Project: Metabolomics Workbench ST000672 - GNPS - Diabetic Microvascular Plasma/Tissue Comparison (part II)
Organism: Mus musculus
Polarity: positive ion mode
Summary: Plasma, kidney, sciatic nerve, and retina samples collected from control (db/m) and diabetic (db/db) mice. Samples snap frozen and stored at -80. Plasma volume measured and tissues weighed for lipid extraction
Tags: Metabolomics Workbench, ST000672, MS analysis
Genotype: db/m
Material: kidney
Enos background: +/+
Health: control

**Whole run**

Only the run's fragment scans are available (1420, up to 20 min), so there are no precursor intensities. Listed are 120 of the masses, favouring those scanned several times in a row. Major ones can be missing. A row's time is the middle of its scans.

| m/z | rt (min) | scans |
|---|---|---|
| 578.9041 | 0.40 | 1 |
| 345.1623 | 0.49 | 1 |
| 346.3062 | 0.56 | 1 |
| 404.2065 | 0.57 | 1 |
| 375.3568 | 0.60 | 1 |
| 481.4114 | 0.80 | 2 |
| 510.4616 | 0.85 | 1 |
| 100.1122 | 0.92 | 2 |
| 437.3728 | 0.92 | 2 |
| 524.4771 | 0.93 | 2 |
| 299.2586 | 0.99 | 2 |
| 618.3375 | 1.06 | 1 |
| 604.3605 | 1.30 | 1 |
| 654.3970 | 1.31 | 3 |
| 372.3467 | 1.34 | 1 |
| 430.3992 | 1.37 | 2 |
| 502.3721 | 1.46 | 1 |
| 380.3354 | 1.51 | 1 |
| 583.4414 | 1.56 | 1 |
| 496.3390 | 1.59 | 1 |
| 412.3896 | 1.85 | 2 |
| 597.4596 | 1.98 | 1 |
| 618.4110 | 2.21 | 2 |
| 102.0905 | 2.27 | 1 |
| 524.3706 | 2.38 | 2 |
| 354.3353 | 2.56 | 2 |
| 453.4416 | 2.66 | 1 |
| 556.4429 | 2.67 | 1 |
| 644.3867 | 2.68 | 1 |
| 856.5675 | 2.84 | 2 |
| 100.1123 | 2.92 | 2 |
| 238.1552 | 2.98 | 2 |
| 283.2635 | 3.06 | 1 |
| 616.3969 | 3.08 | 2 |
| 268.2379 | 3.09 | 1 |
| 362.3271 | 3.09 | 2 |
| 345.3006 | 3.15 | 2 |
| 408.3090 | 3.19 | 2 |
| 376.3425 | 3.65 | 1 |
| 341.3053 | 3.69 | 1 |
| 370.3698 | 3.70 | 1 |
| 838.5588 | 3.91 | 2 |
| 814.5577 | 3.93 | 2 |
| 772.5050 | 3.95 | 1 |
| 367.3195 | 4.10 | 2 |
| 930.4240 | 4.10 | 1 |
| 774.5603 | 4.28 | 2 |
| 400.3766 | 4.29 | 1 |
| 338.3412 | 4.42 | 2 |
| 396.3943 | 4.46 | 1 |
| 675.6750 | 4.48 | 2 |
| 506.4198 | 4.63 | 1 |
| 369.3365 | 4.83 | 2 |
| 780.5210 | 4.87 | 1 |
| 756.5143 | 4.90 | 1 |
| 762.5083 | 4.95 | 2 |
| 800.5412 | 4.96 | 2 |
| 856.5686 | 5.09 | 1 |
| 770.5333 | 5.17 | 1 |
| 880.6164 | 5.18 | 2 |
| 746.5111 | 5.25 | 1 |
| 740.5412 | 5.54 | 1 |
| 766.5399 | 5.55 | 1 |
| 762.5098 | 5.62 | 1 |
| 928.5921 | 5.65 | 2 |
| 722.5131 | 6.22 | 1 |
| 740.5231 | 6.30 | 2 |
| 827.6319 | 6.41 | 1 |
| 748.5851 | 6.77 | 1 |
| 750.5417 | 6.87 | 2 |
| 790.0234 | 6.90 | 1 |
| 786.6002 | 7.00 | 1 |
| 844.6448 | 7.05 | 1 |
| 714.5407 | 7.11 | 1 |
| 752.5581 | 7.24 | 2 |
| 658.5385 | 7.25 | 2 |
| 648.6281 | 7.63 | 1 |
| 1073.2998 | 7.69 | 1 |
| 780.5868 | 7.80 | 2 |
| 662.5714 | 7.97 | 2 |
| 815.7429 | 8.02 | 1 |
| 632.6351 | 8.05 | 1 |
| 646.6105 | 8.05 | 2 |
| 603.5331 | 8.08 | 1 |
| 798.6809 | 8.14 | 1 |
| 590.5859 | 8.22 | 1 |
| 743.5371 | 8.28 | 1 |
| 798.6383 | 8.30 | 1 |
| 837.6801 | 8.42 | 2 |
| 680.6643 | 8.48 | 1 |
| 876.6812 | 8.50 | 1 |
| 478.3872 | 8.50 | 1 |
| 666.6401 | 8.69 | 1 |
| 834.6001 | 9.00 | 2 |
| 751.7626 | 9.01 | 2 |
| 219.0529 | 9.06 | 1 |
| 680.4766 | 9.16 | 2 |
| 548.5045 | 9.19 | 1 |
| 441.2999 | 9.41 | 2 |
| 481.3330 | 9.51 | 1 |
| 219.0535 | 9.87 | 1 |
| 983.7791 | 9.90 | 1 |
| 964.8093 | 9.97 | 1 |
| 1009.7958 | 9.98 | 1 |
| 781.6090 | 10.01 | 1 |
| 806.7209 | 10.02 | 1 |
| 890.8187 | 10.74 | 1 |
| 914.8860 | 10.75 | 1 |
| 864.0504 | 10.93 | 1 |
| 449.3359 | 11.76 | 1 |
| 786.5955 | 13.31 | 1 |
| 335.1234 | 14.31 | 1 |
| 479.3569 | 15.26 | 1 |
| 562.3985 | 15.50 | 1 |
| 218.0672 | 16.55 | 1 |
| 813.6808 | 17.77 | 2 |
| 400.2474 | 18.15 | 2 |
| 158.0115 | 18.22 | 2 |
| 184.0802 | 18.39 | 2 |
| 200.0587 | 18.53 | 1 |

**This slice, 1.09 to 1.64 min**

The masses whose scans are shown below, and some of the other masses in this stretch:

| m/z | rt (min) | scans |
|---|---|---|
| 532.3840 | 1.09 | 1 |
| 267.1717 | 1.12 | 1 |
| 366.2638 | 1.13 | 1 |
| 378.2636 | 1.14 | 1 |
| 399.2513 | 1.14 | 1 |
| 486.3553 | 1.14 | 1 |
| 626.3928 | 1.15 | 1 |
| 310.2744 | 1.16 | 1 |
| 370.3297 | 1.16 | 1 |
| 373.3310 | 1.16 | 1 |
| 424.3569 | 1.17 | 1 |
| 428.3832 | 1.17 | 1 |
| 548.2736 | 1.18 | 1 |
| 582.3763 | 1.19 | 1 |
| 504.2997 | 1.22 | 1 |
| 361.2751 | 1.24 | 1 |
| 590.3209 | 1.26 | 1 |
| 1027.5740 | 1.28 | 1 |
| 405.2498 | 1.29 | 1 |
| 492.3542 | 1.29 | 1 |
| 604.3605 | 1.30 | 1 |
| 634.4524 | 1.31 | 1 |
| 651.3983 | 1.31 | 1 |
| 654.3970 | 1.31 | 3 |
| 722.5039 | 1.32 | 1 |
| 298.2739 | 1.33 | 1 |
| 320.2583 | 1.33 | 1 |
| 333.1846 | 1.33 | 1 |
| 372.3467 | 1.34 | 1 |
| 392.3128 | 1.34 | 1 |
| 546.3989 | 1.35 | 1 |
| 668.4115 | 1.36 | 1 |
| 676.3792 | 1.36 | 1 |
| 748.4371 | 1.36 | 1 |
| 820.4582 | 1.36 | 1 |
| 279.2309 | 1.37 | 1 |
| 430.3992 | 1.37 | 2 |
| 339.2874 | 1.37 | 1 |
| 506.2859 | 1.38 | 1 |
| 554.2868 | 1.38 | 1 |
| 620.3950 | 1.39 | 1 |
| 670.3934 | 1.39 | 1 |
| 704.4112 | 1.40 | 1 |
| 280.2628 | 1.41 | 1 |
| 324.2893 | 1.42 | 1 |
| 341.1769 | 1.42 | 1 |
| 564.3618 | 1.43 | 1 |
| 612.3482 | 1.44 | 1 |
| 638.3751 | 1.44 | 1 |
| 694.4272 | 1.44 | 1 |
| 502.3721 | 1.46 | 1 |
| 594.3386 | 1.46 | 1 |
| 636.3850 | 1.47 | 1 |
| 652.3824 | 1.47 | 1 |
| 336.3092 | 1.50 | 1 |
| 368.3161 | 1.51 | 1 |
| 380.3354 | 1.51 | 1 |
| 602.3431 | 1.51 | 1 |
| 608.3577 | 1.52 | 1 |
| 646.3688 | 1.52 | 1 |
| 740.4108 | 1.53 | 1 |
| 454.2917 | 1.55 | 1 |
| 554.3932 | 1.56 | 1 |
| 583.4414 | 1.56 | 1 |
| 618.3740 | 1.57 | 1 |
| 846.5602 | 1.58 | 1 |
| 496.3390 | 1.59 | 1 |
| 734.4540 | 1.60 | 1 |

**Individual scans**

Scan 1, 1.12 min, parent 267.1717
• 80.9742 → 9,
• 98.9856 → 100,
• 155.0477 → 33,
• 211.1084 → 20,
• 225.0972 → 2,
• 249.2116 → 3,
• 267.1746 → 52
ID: C12H27O4P, seen as [M+H]+; assigned to Tributyl phosphate, CCCCOP(=O)(OCCCC)OCCCC. Estimated probability 0.92. Likely class: Organic phosphoric acids and derivatives.
Peak assignments:
267.1746: C12H28O4P+ precursor
155.0477: C4H12O4P+
98.9856: H4O4P+
80.9742: H2O3P+
Structure candidates for C12H27O4P [M+H]+, most likely first:
Tributyl phosphate, CCCCOP(=O)(OCCCC)OCCCC (92%)
other (8%)

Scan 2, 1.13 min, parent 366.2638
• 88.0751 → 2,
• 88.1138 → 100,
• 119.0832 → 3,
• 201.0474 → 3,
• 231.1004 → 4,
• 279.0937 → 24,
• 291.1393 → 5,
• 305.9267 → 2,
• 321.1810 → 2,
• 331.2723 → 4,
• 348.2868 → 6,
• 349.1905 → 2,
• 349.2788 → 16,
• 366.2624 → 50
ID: Tentative composition C21H36NO4+. A better scan would help confirm this. Some main peaks are unassigned, so the spectrum may be mixed.

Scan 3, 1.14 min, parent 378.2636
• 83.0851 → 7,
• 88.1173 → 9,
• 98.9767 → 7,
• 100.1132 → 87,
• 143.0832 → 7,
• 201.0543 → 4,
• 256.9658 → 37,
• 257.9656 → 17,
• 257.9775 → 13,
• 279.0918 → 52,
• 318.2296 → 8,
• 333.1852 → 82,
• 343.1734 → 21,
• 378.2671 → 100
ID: Tentative composition C22H36NO4+. A better scan would help confirm this.

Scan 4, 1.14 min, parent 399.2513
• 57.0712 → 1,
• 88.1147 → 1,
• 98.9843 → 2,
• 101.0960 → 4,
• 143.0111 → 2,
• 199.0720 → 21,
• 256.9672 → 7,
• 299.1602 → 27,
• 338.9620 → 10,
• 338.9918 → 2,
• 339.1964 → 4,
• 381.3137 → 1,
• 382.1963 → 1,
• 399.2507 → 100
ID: [M+H]+ of C18H39O7P, probably Tri(butoxyethyl)phosphate, CCCCOCCOP(=O)(OCCOCCCC)OCCOCCCC.

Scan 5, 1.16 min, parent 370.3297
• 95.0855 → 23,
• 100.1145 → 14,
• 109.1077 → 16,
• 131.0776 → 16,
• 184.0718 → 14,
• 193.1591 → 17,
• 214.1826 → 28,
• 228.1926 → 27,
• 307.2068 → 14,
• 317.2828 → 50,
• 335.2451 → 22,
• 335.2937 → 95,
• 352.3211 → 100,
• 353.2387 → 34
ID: Neutral losses: H2O to 352.3211, H2O + NH3 to 335.2937. Candidate ion formulas, none certain: C22H44NO3+, score 0.91. If right, neutral C22H43NO3, [M+H]+. Under C22H44NO3+: fragments: 352.3211 C22H42NO2+, 335.2937 C22H39O2+, 317.2828 C22H37O+, 193.1591 C13H21O+, 95.0855 C7H11+. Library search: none.

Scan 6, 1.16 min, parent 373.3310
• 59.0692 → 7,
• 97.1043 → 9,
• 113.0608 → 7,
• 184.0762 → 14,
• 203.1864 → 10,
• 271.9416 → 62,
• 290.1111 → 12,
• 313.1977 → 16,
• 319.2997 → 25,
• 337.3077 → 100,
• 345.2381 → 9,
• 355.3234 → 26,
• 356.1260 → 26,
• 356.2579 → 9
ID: Tentative composition C22H45O4+.

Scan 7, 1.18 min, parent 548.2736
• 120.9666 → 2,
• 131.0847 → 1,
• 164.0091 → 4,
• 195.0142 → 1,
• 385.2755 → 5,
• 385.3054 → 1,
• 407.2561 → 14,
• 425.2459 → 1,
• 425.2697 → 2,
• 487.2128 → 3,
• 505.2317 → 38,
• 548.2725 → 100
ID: A weak lead: LPE 22:6, C27H44NO7P, [M+Na]+. Estimated probability 0.67.
Peak assignments:
548.2725: C27H44NNaO7P+ precursor
505.2317: C25H39NaO7P+ (C2H5N lost)
407.2561: C25H36NaO3+
385.2755: C25H37O3+
164.0091: C2H8NNaO4P+

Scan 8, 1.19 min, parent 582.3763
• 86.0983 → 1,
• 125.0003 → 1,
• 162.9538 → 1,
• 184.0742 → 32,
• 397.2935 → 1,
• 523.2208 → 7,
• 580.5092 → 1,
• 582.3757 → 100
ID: A weak lead: PC 20:0;O, C28H56NO9P, [M+H]+. Estimated probability 0.64.

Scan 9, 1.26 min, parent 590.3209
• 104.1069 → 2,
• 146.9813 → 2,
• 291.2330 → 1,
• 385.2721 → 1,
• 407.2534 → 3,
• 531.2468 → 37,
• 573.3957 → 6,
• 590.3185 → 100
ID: Probably LPC 22:6, C30H50NO7P, as [M+Na]+. Estimated probability 0.74.
Peak assignments:
590.3185: C30H50NNaO7P+ precursor
531.2468: C27H41NaO7P+ (C3H9N lost)
146.9813: C2H5NaO4P+
104.1069: C5H14NO+

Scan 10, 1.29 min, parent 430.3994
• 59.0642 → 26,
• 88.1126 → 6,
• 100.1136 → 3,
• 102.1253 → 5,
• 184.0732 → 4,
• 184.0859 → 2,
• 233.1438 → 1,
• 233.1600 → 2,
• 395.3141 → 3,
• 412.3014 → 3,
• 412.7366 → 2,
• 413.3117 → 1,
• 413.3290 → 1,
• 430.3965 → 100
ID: Low-mass fragments fit 100.1136 C6H14N+, 88.1126 C5H14N+. Formula: undetermined. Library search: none.

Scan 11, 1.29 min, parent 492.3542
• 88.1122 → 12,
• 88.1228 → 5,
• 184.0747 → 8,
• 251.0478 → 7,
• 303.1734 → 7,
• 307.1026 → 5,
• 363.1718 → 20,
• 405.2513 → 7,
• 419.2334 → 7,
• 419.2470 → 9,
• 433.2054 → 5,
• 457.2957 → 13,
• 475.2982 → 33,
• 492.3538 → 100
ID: Low-mass fragments fit 88.1122 C5H14N+. Formula: undetermined. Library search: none.

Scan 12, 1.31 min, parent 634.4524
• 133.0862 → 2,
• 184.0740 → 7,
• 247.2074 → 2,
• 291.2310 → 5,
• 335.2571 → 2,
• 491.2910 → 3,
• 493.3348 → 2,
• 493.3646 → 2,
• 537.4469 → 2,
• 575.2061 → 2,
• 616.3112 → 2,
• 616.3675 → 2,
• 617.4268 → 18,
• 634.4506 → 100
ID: Neutral losses: NH3 to 617.4268. Candidate ion formulas, none certain: C37H61N3NaO4+, score 0.14. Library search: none.

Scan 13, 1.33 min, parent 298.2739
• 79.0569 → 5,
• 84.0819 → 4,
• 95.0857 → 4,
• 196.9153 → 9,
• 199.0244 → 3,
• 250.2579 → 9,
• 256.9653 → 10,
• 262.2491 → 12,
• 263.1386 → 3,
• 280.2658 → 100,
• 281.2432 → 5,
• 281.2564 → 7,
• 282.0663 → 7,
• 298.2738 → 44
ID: The ion is C18H36NO2+. A better scan would help confirm this. Estimated probability 0.96.
Peak assignments:
298.2738: C18H36NO2+ precursor
280.2658: C18H34NO+ (H2O lost)

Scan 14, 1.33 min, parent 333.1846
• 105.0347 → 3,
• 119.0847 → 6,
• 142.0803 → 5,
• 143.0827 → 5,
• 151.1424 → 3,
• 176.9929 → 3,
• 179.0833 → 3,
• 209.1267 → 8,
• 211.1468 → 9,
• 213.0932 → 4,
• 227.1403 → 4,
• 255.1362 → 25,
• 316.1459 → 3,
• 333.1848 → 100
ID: Tentative composition C23H25O2+.

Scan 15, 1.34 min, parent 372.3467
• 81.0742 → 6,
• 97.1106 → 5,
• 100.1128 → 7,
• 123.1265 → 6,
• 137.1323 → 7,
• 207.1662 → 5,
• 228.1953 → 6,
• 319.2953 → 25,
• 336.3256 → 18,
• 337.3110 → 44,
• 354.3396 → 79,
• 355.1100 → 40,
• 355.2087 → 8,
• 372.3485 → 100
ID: The ion is C22H46NO3+. A better scan would help confirm this. Estimated probability 0.91.
Peak assignments:
372.3485: C22H46NO3+ precursor
354.3396: C22H44NO2+ (H2O lost)
337.3110: C22H41O2+ (H2O + NH3 lost)
336.3256: C22H42NO+ (2 H2O lost)
228.1953: C13H26NO2+
137.1323: C10H17+

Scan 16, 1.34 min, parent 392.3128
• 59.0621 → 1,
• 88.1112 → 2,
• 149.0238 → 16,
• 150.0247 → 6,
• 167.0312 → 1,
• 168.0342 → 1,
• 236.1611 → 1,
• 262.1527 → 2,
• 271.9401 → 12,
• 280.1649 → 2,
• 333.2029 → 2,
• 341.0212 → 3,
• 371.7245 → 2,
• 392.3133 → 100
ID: Tentative composition C22H43NNaO3+. Another ion of the same compound would help confirm this.

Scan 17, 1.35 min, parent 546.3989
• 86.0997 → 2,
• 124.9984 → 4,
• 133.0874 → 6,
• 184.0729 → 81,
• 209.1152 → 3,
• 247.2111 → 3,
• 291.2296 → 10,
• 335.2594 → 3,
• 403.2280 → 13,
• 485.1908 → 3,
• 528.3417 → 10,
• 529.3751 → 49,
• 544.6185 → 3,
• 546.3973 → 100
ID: Neutral losses: NH3 to 529.3751. Formula: undetermined. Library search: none.

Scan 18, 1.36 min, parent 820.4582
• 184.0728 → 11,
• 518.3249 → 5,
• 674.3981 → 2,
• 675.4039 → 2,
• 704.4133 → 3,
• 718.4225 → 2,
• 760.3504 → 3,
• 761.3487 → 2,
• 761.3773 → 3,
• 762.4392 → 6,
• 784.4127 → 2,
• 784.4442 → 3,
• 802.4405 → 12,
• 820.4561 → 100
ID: Neutral losses: 2 H2O to 784.4442. Formula: undetermined. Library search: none.

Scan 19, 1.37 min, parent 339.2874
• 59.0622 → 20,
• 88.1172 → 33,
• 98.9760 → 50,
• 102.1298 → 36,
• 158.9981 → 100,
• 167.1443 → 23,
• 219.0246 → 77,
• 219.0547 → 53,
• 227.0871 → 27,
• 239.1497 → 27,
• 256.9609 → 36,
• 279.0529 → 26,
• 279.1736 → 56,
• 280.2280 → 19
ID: Tentative composition C21H39O3+. A better scan would help confirm this.

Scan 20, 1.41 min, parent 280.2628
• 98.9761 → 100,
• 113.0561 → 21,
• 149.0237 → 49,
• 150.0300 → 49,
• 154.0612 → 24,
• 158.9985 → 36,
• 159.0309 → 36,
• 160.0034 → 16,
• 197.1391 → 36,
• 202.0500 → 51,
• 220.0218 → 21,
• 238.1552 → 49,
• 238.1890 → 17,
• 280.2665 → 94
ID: Tentative composition C18H34NO+. A better scan would help confirm this. Some main peaks are unassigned, so the spectrum may be mixed.

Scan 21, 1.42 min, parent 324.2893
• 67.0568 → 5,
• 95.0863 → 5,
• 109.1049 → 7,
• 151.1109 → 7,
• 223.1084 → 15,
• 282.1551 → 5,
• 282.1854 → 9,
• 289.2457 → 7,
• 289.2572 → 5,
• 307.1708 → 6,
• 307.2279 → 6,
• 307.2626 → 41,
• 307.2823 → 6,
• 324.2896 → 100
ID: The ion is C20H38NO2+.

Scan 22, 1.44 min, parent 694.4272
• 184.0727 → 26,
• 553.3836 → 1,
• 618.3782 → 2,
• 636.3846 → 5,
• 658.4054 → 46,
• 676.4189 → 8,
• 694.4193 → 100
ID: Neutral losses: H2O to 676.4189. Candidate ion formulas, none certain: C34H65NO11P+, score 0.56; C39H61NNaO8+, score 0.29. If right, neutral C34H64NO11P, [M+H]+. Under C34H65NO11P+: fragments: 676.4189 C34H63NO10P+, 658.4054 C34H61NO9P+, 636.3846 C31H59NO10P+. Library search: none.

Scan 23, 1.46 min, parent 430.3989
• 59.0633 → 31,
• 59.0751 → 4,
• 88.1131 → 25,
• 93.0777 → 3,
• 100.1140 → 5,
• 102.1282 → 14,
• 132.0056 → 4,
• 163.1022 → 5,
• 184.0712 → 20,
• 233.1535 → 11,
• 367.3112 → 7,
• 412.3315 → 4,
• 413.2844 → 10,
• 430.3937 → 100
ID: Low-mass fragments fit 102.1282 C6H16N+, 88.1131 C5H14N+. Formula: undetermined. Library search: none.

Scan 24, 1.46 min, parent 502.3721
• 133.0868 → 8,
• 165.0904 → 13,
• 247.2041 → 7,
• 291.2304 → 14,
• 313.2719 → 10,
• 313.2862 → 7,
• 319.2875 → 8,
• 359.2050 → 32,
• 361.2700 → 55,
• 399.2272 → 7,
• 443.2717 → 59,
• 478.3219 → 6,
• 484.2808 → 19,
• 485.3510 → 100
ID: Tentative composition C27H52NO7+.

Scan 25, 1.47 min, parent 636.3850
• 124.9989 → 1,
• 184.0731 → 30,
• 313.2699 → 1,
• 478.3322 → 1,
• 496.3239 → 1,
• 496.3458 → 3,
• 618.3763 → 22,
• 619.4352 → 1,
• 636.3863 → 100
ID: Tentative composition C31H59NO10P+.
Peak assignments:
636.3863: C31H59NO10P+ precursor
618.3763: C31H57NO9P+ (H2O lost)

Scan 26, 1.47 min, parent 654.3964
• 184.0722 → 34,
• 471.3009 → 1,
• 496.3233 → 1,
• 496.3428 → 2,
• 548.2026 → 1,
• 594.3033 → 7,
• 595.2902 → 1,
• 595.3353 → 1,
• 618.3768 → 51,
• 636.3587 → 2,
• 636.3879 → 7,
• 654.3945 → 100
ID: Tentative composition C31H61NO11P+. Another ion of the same compound would help confirm this. Estimated probability 0.70.
Peak assignments:
654.3945: C31H61NO11P+ precursor
636.3879: C31H59NO10P+ (H2O lost)
618.3768: C31H57NO9P+ (2 H2O lost)

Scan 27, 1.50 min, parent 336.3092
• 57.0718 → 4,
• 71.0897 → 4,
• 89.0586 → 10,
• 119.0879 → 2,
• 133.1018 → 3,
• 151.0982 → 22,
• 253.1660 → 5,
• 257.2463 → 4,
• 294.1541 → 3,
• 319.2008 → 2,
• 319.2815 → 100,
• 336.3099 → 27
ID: Tentative composition C18H42NO4+. This spectrum alone may not be enough to confirm it.

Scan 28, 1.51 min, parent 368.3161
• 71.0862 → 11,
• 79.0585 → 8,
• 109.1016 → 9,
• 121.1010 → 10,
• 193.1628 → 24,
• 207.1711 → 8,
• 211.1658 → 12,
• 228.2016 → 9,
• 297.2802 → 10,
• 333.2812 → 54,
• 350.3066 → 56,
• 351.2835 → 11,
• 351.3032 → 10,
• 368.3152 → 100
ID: The ion is C22H42NO3+. Estimated probability 0.92.
Peak assignments:
368.3152: C22H42NO3+ precursor
350.3066: C22H40NO2+ (H2O lost)
333.2812: C22H37O2+ (H2O + NH3 lost)
297.2802: C19H37O2+ (C3H5NO lost)
121.1010: C9H13+
109.1016: C8H13+
71.0862: C5H11+
Structure candidates for C22H38O3 [M+NH4]+, most likely first:
CC(O)C1(O)CC2C3CCC4(C)CC(O)CCC4(C)C3CCC2(C)C1 (15%)
CC(O)C1(O)CCC2C3CCC4(C)CC(O)CCC4(C)C3CCC21C (6%)
other (79%)

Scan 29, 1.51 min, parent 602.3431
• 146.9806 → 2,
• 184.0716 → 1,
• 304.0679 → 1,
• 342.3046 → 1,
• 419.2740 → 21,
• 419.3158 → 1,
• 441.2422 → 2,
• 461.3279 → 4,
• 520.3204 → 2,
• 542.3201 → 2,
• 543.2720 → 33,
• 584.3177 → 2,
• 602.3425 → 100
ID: A weak lead: PC 20:1;O, C28H54NO9P, [M+Na]+. Estimated probability 0.65.
Peak assignments:
602.3425: C28H54NNaO9P+ precursor
543.2720: C25H45NaO9P+ (C3H9N lost)
542.3201: C26H50NNaO7P+ (C2H4O2 lost)
441.2422: C21H39NaO6P+
419.2740: C25H40O3P+

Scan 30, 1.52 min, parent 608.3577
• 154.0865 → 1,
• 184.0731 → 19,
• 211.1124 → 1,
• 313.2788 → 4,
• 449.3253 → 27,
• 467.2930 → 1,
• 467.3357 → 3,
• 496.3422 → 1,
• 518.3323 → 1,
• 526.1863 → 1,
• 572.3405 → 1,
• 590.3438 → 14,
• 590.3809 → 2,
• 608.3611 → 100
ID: Candidate ion formulas, none certain: C29H55NO10P+, score 0.45; C34H51NNaO7+, score 0.18. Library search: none.

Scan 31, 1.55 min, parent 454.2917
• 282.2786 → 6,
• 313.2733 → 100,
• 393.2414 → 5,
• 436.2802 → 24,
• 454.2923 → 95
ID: Level 3: LPE 16:0 | C21H44NO7P | [M+H]+.
Peak assignments:
454.2923: C21H45NO7P+ precursor
393.2414: C19H38O6P+ (C2H7NO lost)
313.2733: C19H37O3+
282.2786: C18H36NO+

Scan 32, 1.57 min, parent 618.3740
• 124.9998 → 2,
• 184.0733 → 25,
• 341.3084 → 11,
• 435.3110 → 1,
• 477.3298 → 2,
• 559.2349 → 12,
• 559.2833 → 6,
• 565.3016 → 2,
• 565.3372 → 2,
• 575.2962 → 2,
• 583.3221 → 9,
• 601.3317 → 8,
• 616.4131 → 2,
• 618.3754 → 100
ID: Tentative composition C31H57NO9P+. Estimated probability 0.64. Likely class: Glycerophospholipids.
Peak assignments:
618.3754: C31H57NO9P+ precursor
435.3110: C26H43O5+
124.9998: C2H6O4P+

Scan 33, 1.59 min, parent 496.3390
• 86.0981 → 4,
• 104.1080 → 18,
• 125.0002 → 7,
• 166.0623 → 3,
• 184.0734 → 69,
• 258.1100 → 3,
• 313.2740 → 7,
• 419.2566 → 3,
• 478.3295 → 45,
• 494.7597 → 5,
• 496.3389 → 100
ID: [M+H]+ of LPC 16:0, C24H50NO7P (rule-based lipid annotation).
Peak assignments:
496.3389: C24H51NO7P+ precursor
478.3295: C24H49NO6P+ (H2O lost)
419.2566: C21H40O6P+
313.2740: C19H37O3+
258.1100: C8H21NO6P+
125.0002: C2H6O4P+
104.1080: C5H14NO+

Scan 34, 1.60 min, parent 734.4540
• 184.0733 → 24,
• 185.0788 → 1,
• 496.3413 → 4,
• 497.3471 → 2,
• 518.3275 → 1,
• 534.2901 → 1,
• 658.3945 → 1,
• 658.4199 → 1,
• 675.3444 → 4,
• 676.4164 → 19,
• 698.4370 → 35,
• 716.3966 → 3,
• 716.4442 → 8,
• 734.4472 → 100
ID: Neutral losses: H2O to 716.4442, 2 H2O to 698.4370. Formula: undetermined. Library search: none.

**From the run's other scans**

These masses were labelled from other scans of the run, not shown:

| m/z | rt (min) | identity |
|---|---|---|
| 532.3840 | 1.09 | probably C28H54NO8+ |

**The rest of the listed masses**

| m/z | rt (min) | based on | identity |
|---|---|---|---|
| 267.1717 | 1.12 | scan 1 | Tributyl phosphate, C12H27O4P [M+H]+, usually a lab contaminant |
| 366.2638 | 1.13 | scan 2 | tentatively C21H36NO4+ (the spectrum may be mixed) |
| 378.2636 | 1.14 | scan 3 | tentatively C22H36NO4+ |
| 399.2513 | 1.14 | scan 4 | likely Tri(butoxyethyl)phosphate, C18H39O7P [M+H]+, usually a lab contaminant |
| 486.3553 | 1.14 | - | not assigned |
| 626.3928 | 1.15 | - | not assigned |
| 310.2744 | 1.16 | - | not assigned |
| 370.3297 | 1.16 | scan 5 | not assigned |
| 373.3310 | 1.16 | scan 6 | tentatively C22H45O4+ |
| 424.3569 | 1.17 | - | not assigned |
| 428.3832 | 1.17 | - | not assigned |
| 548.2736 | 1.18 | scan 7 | tentatively LPE 22:6, C27H44NO7P [M+Na]+ |
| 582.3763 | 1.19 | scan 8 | tentatively PC 20:0;O, C28H56NO9P [M+H]+ |
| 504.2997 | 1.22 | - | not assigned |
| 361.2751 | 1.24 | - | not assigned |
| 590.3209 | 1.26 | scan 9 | likely LPC 22:6, C30H50NO7P [M+Na]+ |
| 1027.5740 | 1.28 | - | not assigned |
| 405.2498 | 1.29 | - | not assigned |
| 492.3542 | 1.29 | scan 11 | not assigned |
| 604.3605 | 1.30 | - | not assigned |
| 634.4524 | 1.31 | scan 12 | not assigned |
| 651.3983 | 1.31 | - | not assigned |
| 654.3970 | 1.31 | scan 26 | tentatively C31H61NO11P+ |
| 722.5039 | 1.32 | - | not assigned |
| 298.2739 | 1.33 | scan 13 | probably C18H36NO2+ |
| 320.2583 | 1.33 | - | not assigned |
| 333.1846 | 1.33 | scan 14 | tentatively C23H25O2+ |
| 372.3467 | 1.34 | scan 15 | probably C22H46NO3+ |
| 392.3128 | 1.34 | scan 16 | tentatively C22H43NNaO3+ |
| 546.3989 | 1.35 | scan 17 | not assigned |
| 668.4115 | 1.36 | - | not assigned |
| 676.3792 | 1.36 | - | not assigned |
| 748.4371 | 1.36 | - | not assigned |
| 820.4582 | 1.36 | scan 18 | not assigned |
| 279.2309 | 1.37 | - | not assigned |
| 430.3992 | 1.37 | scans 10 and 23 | not assigned |
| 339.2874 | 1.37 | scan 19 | tentatively C21H39O3+ |
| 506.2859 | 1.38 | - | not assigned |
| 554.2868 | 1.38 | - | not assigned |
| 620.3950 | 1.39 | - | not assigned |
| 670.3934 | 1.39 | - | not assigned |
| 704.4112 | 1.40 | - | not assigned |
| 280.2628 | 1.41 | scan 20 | tentatively C18H34NO+ (the spectrum may be mixed) |
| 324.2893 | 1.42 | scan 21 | probably C20H38NO2+ |
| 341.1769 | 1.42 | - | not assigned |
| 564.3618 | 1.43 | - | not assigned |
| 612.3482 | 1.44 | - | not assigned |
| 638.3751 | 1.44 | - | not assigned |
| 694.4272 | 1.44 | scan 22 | not assigned |
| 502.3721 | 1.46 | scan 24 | tentatively C27H52NO7+ |
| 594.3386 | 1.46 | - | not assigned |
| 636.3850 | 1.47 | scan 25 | tentatively C31H59NO10P+ |
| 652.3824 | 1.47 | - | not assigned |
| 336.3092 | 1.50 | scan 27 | tentatively C18H42NO4+ |
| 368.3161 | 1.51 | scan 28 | C22H42NO3+ |
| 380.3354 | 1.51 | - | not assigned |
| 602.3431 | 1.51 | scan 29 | tentatively PC 20:1;O, C28H54NO9P [M+Na]+ |
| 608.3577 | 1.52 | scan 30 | not assigned |
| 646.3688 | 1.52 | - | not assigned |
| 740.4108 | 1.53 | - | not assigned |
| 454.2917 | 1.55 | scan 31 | LPE 16:0, C21H44NO7P [M+H]+ |
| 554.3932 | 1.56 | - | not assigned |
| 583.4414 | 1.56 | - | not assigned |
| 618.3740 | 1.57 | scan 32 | tentatively C31H57NO9P+ |
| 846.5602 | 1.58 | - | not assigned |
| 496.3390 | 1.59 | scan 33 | LPC 16:0, C24H50NO7P [M+H]+ |
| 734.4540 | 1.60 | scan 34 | not assigned |